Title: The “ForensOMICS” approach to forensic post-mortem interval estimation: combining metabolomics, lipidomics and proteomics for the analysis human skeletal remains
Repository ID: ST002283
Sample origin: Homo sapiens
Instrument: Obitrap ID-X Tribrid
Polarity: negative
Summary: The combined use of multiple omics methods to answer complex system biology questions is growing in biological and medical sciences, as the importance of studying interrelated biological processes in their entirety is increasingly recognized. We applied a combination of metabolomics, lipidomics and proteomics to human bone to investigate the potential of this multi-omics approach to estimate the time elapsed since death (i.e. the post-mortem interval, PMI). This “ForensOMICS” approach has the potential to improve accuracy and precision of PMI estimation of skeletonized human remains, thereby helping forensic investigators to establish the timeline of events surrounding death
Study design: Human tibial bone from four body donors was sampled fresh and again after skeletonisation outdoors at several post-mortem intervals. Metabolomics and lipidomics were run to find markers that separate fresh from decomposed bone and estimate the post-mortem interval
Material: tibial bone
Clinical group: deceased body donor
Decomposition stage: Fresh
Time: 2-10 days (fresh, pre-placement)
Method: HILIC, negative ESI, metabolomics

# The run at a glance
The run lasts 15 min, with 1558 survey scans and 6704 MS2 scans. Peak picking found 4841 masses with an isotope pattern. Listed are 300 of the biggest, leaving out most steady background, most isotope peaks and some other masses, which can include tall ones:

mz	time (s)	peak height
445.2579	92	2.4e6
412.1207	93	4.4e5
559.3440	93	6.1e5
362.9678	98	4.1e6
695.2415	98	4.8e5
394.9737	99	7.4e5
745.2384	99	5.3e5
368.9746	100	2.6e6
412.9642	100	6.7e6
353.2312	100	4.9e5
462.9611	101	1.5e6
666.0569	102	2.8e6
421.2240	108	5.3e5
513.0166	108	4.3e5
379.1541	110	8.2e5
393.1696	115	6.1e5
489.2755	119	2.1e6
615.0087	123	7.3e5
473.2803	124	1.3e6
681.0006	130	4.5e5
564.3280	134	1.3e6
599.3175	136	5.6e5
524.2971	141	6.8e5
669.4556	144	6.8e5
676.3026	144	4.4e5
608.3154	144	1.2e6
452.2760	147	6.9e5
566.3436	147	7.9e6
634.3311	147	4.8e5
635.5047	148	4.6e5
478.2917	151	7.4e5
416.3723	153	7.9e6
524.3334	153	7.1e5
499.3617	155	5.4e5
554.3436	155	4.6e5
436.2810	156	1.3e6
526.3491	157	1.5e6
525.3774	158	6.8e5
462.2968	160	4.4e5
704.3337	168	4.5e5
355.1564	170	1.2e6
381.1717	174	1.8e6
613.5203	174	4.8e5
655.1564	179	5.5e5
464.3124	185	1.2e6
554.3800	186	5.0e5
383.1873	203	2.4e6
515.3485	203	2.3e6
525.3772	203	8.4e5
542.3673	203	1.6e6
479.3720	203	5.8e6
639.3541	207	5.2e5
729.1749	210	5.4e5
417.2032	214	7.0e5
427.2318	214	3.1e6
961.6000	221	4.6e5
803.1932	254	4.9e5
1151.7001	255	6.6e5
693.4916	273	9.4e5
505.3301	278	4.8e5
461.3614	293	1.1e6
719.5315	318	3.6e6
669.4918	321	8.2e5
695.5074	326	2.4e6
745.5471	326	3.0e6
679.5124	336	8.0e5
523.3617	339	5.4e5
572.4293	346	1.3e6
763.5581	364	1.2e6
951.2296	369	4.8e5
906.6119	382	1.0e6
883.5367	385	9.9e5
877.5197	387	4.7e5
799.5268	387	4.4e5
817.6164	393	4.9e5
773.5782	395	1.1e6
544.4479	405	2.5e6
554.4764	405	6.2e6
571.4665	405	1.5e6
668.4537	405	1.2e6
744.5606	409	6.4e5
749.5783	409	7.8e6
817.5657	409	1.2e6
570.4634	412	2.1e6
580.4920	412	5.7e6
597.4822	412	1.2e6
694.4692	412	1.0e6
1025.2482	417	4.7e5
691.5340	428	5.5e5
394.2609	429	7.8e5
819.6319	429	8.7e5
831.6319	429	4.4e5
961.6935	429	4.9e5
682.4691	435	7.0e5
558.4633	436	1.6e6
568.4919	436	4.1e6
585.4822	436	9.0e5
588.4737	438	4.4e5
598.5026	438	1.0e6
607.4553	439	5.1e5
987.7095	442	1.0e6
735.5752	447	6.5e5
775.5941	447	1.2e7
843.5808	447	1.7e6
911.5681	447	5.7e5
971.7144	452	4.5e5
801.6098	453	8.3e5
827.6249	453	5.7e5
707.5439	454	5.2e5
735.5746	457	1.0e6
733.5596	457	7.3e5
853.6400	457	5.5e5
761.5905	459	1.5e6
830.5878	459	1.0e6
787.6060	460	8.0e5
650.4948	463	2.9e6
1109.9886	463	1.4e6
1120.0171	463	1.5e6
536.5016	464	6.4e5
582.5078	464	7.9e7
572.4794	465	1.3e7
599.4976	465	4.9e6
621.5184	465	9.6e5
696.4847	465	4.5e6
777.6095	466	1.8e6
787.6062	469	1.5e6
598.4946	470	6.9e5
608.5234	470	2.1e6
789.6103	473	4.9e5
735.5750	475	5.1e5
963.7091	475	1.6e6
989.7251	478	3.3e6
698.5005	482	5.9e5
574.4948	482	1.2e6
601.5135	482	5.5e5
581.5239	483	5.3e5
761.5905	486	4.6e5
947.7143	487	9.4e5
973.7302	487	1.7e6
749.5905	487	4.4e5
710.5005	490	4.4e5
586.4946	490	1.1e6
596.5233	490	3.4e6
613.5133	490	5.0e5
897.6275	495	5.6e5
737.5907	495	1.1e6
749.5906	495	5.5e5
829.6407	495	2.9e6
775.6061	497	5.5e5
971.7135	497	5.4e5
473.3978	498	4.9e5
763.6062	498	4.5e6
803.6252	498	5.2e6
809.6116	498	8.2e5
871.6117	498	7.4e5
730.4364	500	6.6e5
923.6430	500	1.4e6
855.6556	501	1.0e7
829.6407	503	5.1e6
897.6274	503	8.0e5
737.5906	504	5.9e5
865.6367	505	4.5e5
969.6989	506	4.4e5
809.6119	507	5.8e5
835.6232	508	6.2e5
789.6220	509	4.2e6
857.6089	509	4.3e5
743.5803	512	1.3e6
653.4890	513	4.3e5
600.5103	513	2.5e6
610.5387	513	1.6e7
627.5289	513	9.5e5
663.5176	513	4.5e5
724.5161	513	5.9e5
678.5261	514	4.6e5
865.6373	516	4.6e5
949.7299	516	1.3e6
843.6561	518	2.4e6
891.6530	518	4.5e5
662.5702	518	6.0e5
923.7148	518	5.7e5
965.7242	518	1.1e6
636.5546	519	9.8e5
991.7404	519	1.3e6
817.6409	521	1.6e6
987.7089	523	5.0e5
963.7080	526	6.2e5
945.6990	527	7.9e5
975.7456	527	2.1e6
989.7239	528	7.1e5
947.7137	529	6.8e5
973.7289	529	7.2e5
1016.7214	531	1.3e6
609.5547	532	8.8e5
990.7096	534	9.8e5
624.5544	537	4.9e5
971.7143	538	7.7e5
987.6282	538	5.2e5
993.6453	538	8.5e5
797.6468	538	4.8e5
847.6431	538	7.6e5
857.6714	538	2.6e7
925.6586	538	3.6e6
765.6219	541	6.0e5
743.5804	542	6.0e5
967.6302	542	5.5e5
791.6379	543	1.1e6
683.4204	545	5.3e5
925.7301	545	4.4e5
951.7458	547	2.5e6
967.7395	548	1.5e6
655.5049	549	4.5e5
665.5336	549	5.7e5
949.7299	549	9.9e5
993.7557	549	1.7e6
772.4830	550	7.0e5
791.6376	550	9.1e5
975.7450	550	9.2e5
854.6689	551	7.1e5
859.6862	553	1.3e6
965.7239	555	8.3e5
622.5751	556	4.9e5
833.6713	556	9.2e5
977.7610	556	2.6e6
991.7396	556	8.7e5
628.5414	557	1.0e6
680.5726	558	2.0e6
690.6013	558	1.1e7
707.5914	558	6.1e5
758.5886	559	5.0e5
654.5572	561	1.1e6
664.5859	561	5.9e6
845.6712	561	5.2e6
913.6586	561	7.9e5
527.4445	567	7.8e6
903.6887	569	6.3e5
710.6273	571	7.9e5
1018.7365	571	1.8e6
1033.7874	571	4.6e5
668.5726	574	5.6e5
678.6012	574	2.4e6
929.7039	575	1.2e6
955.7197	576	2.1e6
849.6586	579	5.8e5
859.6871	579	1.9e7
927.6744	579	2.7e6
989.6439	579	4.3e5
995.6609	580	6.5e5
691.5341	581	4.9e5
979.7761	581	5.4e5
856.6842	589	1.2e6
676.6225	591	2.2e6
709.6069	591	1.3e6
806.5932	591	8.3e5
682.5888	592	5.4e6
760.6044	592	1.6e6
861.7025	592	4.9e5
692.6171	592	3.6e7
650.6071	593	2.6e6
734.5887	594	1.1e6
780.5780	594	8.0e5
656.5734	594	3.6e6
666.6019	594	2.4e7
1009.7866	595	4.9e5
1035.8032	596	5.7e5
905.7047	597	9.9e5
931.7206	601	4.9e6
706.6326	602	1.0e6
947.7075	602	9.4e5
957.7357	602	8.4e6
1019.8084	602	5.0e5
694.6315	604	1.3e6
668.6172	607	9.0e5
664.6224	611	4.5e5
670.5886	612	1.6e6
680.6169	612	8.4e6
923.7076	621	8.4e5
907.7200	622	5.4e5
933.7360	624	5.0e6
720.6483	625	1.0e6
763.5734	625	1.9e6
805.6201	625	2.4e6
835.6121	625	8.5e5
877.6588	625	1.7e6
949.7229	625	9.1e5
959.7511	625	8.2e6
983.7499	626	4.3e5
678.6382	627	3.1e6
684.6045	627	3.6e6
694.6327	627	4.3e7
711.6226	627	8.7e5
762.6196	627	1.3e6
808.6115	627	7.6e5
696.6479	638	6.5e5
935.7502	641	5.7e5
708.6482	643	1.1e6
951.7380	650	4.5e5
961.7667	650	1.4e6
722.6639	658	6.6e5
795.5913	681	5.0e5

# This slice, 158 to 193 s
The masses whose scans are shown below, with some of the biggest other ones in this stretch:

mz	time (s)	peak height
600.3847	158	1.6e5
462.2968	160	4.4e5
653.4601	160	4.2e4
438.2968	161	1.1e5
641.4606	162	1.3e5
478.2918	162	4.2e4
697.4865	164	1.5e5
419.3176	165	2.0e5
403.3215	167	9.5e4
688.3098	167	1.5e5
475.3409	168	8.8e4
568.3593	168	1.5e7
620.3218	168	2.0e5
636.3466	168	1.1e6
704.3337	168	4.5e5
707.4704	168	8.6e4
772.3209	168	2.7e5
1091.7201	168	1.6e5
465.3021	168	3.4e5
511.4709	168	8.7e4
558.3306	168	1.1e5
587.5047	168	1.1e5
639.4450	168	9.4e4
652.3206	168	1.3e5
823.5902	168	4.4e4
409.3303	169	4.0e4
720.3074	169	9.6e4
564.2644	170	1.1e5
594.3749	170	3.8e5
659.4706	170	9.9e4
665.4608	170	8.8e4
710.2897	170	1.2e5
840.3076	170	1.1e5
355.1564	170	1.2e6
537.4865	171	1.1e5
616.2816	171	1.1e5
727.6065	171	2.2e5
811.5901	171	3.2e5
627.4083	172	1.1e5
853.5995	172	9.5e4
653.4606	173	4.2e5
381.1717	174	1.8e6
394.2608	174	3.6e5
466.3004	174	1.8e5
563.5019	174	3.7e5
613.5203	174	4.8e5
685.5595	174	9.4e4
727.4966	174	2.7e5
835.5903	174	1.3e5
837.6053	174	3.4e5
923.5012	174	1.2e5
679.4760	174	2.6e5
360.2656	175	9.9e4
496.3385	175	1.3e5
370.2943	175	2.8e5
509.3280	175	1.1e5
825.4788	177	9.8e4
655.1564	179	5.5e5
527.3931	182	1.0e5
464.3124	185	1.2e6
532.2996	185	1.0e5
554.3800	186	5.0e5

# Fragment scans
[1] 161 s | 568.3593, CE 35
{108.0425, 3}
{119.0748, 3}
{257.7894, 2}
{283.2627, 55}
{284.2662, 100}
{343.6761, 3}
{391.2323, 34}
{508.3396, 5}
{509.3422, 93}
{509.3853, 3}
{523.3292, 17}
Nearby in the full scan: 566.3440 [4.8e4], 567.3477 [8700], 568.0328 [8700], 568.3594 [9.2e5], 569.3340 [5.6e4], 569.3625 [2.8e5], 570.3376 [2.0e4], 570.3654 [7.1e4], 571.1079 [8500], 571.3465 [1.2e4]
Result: Lipid: LPC 18:0 (C26H54NO7P, [M+HCOO]-).
Assigned peaks:
m/z 283.2627 C18H35O2-
m/z 508.3396 C25H51NO7P- (loss of C2H4O2)

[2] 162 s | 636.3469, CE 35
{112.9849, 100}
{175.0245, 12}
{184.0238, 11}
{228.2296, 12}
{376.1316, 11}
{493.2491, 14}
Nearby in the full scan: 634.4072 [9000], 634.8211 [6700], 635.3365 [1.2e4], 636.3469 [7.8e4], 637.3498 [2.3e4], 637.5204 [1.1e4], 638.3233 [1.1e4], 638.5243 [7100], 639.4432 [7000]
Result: Comes out with scan 1, and together they fit one molecule, C26H54NO7P, as [M+HCOO]- there and [M+HCOO+HCOONa]- here. That would make the ion C28H56NNaO11P-.
Assigned peaks:
m/z 112.9849 C2H2NaO4-
m/z 175.0245 C6H7O6-

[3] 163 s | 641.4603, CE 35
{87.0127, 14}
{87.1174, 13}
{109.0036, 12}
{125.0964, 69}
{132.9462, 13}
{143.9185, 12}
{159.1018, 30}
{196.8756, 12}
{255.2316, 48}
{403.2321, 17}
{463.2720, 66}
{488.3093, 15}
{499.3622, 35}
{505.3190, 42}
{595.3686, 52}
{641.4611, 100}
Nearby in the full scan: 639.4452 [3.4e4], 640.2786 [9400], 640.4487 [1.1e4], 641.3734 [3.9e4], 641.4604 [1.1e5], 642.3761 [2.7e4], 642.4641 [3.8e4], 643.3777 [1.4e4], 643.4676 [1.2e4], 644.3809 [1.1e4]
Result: Best ion formula, uncertain: C36H65O9-.

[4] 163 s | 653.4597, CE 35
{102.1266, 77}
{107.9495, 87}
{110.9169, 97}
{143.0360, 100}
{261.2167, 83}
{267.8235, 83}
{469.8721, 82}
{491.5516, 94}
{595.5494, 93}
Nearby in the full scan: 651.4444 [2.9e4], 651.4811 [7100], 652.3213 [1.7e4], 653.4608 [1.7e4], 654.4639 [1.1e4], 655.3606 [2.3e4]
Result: Ion formula C37H65O9-; adduct and structure open. A better scan would help confirm this. Much of the strong signal is not assigned to this ion.

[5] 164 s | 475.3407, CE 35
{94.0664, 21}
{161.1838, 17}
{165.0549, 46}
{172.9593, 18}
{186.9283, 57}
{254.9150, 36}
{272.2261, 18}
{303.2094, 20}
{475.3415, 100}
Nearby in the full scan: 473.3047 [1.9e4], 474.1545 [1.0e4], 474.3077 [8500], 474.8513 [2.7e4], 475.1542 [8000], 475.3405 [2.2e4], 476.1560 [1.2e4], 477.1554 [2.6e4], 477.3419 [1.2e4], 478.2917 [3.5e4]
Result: Best ion formula, uncertain: C29H47O5-. A better scan would help confirm this. The spectrum may be mixed.

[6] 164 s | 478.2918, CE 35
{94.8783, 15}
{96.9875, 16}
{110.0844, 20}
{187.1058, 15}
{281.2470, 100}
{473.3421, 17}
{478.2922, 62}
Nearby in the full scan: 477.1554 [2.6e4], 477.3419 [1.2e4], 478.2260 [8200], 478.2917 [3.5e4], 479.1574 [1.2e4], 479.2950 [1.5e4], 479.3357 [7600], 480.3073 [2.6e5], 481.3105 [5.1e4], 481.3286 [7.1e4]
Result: Best ion formula, uncertain: C23H45NO7P-. (p = 0.55).
Assigned peaks:
m/z 281.2470 C18H33O2- (loss of C5H12NO5P)
m/z 478.2922 C23H45NO7P- (precursor)

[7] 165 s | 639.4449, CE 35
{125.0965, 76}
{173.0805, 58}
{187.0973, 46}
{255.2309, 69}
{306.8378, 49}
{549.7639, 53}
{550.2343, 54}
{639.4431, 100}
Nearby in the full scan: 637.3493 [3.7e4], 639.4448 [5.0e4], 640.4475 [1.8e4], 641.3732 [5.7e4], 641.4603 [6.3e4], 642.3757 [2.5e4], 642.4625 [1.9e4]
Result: Best ion formula, uncertain: C36H63O9-.
Assigned peaks:
m/z 125.0965 C8H13O-
m/z 173.0805 C8H13O4-
m/z 187.0973 C9H15O4-
m/z 255.2309 C16H31O2-
m/z 639.4431 C36H63O9- (precursor)

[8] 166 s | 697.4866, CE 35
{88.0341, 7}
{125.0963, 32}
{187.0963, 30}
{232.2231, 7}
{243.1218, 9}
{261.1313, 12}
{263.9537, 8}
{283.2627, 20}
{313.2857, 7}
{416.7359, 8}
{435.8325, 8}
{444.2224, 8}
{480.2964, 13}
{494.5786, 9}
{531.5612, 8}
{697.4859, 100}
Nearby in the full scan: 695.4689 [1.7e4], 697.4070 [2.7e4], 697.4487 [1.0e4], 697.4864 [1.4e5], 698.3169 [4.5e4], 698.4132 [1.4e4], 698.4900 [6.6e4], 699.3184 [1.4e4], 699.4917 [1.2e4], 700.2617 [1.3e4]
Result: Best ion formula, uncertain: C39H69O10-.
Assigned peaks:
m/z 125.0963 C8H13O-
m/z 187.0963 C9H15O4-
m/z 243.1218 C12H19O5-
m/z 261.1313 C12H21O6-
m/z 283.2627 C18H35O2-
m/z 697.4859 C39H69O10- (precursor)

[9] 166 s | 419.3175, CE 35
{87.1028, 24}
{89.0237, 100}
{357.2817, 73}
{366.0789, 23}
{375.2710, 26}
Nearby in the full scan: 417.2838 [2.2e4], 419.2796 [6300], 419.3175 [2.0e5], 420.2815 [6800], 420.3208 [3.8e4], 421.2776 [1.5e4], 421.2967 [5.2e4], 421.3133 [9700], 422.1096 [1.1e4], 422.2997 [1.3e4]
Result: Best ion formula, uncertain: C26H43O4-. This ion alone may not settle the call. (p = 0.52).
Assigned peaks:
m/z 89.0237 C3H5O3-
m/z 357.2817 C24H37O2- (loss of C2H6O2)

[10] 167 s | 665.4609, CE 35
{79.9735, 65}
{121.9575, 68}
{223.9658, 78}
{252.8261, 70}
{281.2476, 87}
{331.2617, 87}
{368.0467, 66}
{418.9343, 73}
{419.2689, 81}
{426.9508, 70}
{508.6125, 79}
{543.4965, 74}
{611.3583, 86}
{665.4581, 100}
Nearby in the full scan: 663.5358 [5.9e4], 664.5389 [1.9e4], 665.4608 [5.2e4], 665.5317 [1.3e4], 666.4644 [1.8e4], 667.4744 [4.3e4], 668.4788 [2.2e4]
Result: Best ion formula, uncertain: C38H65O9-. A better scan would help confirm this. Much of the strong signal is not assigned to this ion.

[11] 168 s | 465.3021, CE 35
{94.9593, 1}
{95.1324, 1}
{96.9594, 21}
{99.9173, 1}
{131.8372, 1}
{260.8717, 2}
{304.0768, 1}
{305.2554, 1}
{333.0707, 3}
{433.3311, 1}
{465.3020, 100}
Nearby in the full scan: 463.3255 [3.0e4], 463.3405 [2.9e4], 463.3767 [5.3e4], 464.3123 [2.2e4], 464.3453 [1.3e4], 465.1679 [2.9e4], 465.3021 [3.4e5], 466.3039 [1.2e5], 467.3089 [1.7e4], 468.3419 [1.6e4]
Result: [M-H]- of C27H46O4S; a weak lead is cholesterol sulfate, CC(C)CCCC(C)C1CCC2C3CC=C4CC(OS(=O)(=O)O)CCC4(C)C3CCC12C or something close to it. (p = 0.52). Likely class: Steroids and steroid derivatives.
Assigned peaks:
m/z 96.9594 HO4S-
m/z 433.3311 C27H45O4- (loss of S)
m/z 465.3020 C27H45O4S- (precursor)
Chance of each structure for C27H46O4S [M-H]-:
cholesterol sulfate, CC(C)CCCC(C)C1CCC2C3CC=C4CC(OS(=O)(=O)O)CCC4(C)C3CCC12C 0.47
other 0.53

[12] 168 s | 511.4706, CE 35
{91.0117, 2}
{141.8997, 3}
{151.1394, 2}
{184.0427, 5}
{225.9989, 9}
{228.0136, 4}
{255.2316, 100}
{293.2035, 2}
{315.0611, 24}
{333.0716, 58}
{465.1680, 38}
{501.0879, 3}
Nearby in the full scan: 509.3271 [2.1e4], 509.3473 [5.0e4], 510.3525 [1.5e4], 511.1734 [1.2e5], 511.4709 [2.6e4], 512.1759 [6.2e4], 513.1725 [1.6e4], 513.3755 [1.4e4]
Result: Ion formula C32H63O4-; adduct and structure open. Much of the strong signal is not assigned to this ion. The spectrum may be mixed.

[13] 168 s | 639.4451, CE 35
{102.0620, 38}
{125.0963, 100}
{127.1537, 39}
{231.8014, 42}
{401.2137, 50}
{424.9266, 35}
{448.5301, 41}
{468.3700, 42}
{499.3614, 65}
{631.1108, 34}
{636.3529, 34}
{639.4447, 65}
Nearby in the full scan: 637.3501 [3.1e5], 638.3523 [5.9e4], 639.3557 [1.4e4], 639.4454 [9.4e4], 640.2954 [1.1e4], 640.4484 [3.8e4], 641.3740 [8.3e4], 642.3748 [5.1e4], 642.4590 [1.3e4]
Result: Ion formula C36H63O9-; adduct and structure open. A better scan would help confirm this.

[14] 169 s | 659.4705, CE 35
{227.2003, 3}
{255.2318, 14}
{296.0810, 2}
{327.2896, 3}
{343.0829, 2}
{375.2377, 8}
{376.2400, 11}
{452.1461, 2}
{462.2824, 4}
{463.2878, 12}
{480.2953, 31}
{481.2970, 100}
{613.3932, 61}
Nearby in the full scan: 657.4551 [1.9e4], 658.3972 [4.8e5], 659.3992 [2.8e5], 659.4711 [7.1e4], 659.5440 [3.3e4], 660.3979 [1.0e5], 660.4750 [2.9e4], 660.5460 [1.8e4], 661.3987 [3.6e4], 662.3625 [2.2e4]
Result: Best ion formula, uncertain: C36H67O10-. (p = 0.58) The spectrum may be mixed.
Assigned peaks:
m/z 255.2318 C16H31O2-
m/z 375.2377 C19H35O7-
m/z 463.2878 C23H43O9- (loss of C13H24O)
m/z 481.2970 C23H45O10- (loss of C13H22)

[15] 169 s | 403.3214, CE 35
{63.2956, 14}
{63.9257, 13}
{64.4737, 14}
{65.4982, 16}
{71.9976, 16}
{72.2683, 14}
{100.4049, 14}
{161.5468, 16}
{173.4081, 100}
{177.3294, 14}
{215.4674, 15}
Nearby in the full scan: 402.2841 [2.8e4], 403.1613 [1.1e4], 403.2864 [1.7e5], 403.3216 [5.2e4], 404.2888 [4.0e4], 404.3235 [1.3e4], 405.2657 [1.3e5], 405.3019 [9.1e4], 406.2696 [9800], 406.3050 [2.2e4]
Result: Best ion formula, uncertain: C26H43O3-. This ion alone may not settle the call. Much of the strong signal is not assigned to this ion. The spectrum may be mixed.

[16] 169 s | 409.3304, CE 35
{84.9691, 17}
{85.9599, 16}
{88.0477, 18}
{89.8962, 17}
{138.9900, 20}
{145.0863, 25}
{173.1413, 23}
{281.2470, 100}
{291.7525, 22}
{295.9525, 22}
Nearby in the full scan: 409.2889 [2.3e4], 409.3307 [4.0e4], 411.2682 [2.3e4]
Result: Ion formula C25H45O4-; adduct and structure open. A better scan would help confirm this. Much of the strong signal is not assigned to this ion.

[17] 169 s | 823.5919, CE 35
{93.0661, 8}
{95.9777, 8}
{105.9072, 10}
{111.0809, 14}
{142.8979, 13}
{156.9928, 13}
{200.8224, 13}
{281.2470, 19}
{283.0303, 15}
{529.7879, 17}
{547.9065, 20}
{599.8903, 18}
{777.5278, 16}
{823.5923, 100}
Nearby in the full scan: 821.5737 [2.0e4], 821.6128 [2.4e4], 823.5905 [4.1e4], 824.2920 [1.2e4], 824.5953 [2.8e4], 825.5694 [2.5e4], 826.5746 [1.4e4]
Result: Best ion formula, uncertain: C47H83O11-. A better scan would help confirm this.

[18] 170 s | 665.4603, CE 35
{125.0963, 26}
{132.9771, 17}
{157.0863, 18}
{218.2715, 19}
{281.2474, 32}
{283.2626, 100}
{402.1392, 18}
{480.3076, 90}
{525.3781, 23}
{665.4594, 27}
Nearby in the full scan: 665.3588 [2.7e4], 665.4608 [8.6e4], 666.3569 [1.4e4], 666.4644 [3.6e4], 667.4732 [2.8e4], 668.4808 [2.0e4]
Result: Best ion formula, uncertain: C38H65O9-.
Assigned peaks:
m/z 125.0963 C8H13O-
m/z 132.9771 C3HO6-
m/z 157.0863 C8H13O3-
m/z 281.2474 C18H33O2-
m/z 283.2626 C18H35O2-
m/z 525.3781 C30H53O7- (loss of C8H12O2)
m/z 665.4594 C38H65O9- (precursor)

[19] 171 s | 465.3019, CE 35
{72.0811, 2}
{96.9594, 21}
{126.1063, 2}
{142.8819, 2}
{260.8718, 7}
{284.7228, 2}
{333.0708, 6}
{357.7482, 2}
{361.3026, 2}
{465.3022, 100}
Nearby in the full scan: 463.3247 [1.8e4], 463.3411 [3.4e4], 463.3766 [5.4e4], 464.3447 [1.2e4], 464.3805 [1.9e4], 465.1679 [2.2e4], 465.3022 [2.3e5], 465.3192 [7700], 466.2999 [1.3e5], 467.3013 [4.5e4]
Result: [M-H]- of C27H46O4S; a weak lead is cholesterol sulfate, CC(C)CCCC(C)C1CCC2C3CC=C4CC(OS(=O)(=O)O)CCC4(C)C3CCC12C or something close to it. (p = 0.60).
Assigned peaks:
m/z 96.9594 HO4S-
m/z 465.3022 C27H45O4S- (precursor)
Chance of each structure for C27H46O4S [M-H]-:
cholesterol sulfate, CC(C)CCCC(C)C1CCC2C3CC=C4CC(OS(=O)(=O)O)CCC4(C)C3CCC12C 0.28
CC(CCC(C)(C)C)C1CCC2C3CC=C4CC(OS(=O)(=O)O)CCC4(C)C3CCC12C 0.03
other 0.69

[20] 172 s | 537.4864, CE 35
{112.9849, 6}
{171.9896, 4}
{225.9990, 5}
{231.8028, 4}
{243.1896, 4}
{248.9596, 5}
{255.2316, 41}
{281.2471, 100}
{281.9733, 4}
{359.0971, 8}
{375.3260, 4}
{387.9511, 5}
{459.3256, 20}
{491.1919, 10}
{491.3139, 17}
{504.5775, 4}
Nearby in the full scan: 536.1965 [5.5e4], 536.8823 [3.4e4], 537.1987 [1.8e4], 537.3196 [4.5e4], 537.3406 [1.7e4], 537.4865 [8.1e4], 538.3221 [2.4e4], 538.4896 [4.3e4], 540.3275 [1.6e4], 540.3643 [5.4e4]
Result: Ion formula C34H65O4-; adduct and structure open. (p = 0.96) Likely class: Fatty Acyls. A better scan would help confirm this. The spectrum may be mixed.
Assigned peaks:
m/z 255.2316 C16H31O2-
m/z 281.2471 C18H33O2-

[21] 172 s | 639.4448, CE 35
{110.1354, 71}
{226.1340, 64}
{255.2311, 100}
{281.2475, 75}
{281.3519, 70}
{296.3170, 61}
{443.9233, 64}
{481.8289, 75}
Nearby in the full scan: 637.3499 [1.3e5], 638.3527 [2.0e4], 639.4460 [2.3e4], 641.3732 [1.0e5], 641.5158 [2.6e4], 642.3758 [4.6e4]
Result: Ion formula C36H63O9-; adduct and structure open. A better scan would help confirm this. Much of the strong signal is not assigned to this ion.

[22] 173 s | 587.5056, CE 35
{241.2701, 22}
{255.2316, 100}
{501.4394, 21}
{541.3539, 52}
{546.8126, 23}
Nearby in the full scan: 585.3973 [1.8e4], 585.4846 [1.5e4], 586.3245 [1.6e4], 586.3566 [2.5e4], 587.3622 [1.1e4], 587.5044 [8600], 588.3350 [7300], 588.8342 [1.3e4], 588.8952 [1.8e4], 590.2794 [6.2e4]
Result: Best ion formula, uncertain: C38H67O4-. A better scan would help confirm this. Much of the strong signal is not assigned to this ion. The spectrum may be mixed.

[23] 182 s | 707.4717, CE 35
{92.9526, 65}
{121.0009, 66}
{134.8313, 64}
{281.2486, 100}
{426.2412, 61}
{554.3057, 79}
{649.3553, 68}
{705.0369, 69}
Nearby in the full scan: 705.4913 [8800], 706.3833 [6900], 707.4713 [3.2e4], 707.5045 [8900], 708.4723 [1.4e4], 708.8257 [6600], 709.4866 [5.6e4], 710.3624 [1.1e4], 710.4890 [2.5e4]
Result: Best ion formula, uncertain: C38H66F3O8-. This ion alone may not settle the call. Much of the strong signal is not assigned to this ion.

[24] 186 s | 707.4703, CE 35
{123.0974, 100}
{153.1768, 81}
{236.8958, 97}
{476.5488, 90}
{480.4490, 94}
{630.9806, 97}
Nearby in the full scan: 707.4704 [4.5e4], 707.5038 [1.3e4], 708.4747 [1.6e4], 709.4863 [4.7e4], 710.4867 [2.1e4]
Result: Ion formula C38H66F3O8-; adduct and structure open. This ion alone may not settle the call. Much of the strong signal is not assigned to this ion.

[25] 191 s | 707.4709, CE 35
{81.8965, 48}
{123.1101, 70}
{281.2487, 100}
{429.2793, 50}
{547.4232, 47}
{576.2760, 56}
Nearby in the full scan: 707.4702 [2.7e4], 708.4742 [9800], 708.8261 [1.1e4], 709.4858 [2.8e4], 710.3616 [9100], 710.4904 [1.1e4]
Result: Likely formula C36H66O6 ([M+CF3COO]-, ion C38H66F3O8-). (p = 0.89). Likely class: Fatty Acyls. This ion alone may not settle the call.
Assigned peaks:
m/z 281.2487 C18H33O2-
m/z 547.4232 C30H59O8- (loss of C8H7F3)

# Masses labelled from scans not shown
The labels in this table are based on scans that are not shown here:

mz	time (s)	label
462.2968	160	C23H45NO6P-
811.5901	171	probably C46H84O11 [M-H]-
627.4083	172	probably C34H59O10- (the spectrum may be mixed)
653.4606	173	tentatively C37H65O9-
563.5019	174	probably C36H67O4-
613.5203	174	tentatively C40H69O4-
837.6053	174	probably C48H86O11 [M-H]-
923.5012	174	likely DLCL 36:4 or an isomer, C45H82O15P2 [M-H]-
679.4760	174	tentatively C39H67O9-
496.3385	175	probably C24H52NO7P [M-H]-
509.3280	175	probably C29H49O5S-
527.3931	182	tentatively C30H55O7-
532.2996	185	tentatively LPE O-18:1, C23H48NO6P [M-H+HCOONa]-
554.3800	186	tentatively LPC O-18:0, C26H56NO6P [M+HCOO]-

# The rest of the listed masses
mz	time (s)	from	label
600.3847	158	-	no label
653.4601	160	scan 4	probably C37H65O9- (the spectrum may be mixed)
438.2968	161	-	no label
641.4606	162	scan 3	tentatively C36H65O9-
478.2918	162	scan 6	tentatively C23H45NO7P-
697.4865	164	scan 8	tentatively C39H69O10-
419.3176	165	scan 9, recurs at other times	tentatively C26H43O4- (perhaps background, or a peak's tail)
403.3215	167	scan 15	tentatively C26H43O3- (the spectrum may be mixed)
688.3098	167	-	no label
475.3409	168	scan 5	tentatively C29H47O5- (the spectrum may be mixed)
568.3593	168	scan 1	LPC 18:0, C26H54NO7P [M+HCOO]-
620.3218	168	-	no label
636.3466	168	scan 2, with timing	probably [M+HCOO+HCOONa]- of the molecule that gives 568.3593 (LPC 18:0)
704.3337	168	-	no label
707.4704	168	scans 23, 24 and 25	probably C36H66O6 [M+CF3COO]-
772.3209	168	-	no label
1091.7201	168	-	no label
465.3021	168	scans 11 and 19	tentatively cholesterol sulfate or an isomer, C27H46O4S [M-H]-
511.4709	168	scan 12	probably C32H63O4- (the spectrum may be mixed)
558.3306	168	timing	probably [M+Cl]- of the molecule that gives 568.3593 (LPC 18:0)
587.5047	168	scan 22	tentatively C38H67O4- (the spectrum may be mixed)
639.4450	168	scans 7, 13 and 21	tentatively C36H63O9-
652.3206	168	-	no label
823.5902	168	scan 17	tentatively C47H83O11-
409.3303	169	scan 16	probably C25H45O4- (the spectrum may be mixed)
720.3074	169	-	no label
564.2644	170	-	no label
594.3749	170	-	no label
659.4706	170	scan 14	tentatively C36H67O10- (the spectrum may be mixed)
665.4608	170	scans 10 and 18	tentatively C38H65O9- (the spectrum may be mixed)
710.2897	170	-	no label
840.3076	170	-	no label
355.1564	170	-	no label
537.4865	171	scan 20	probably C34H65O4- (the spectrum may be mixed)
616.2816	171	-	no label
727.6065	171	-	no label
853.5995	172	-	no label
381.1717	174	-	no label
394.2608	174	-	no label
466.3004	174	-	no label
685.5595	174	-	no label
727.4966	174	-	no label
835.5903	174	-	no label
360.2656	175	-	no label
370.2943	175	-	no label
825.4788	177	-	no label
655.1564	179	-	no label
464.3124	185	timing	probably [M-H]- of the molecule that gives 532.2996 (tentatively LPE O-18:1)

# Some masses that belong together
- At 168 s, 3 masses probably come from one molecule, LPC 18:0 (C26H54NO7P): 568.3593 [M+HCOO]-, 558.3306 [M+Cl]- and 636.3466 [M+HCOO+HCOONa]-.
- At 185 s, 2 masses probably come from one molecule, tentatively LPE O-18:1 (C23H48NO6P): 532.2996 [M-H+HCOONa]- and 464.3124 [M-H]-.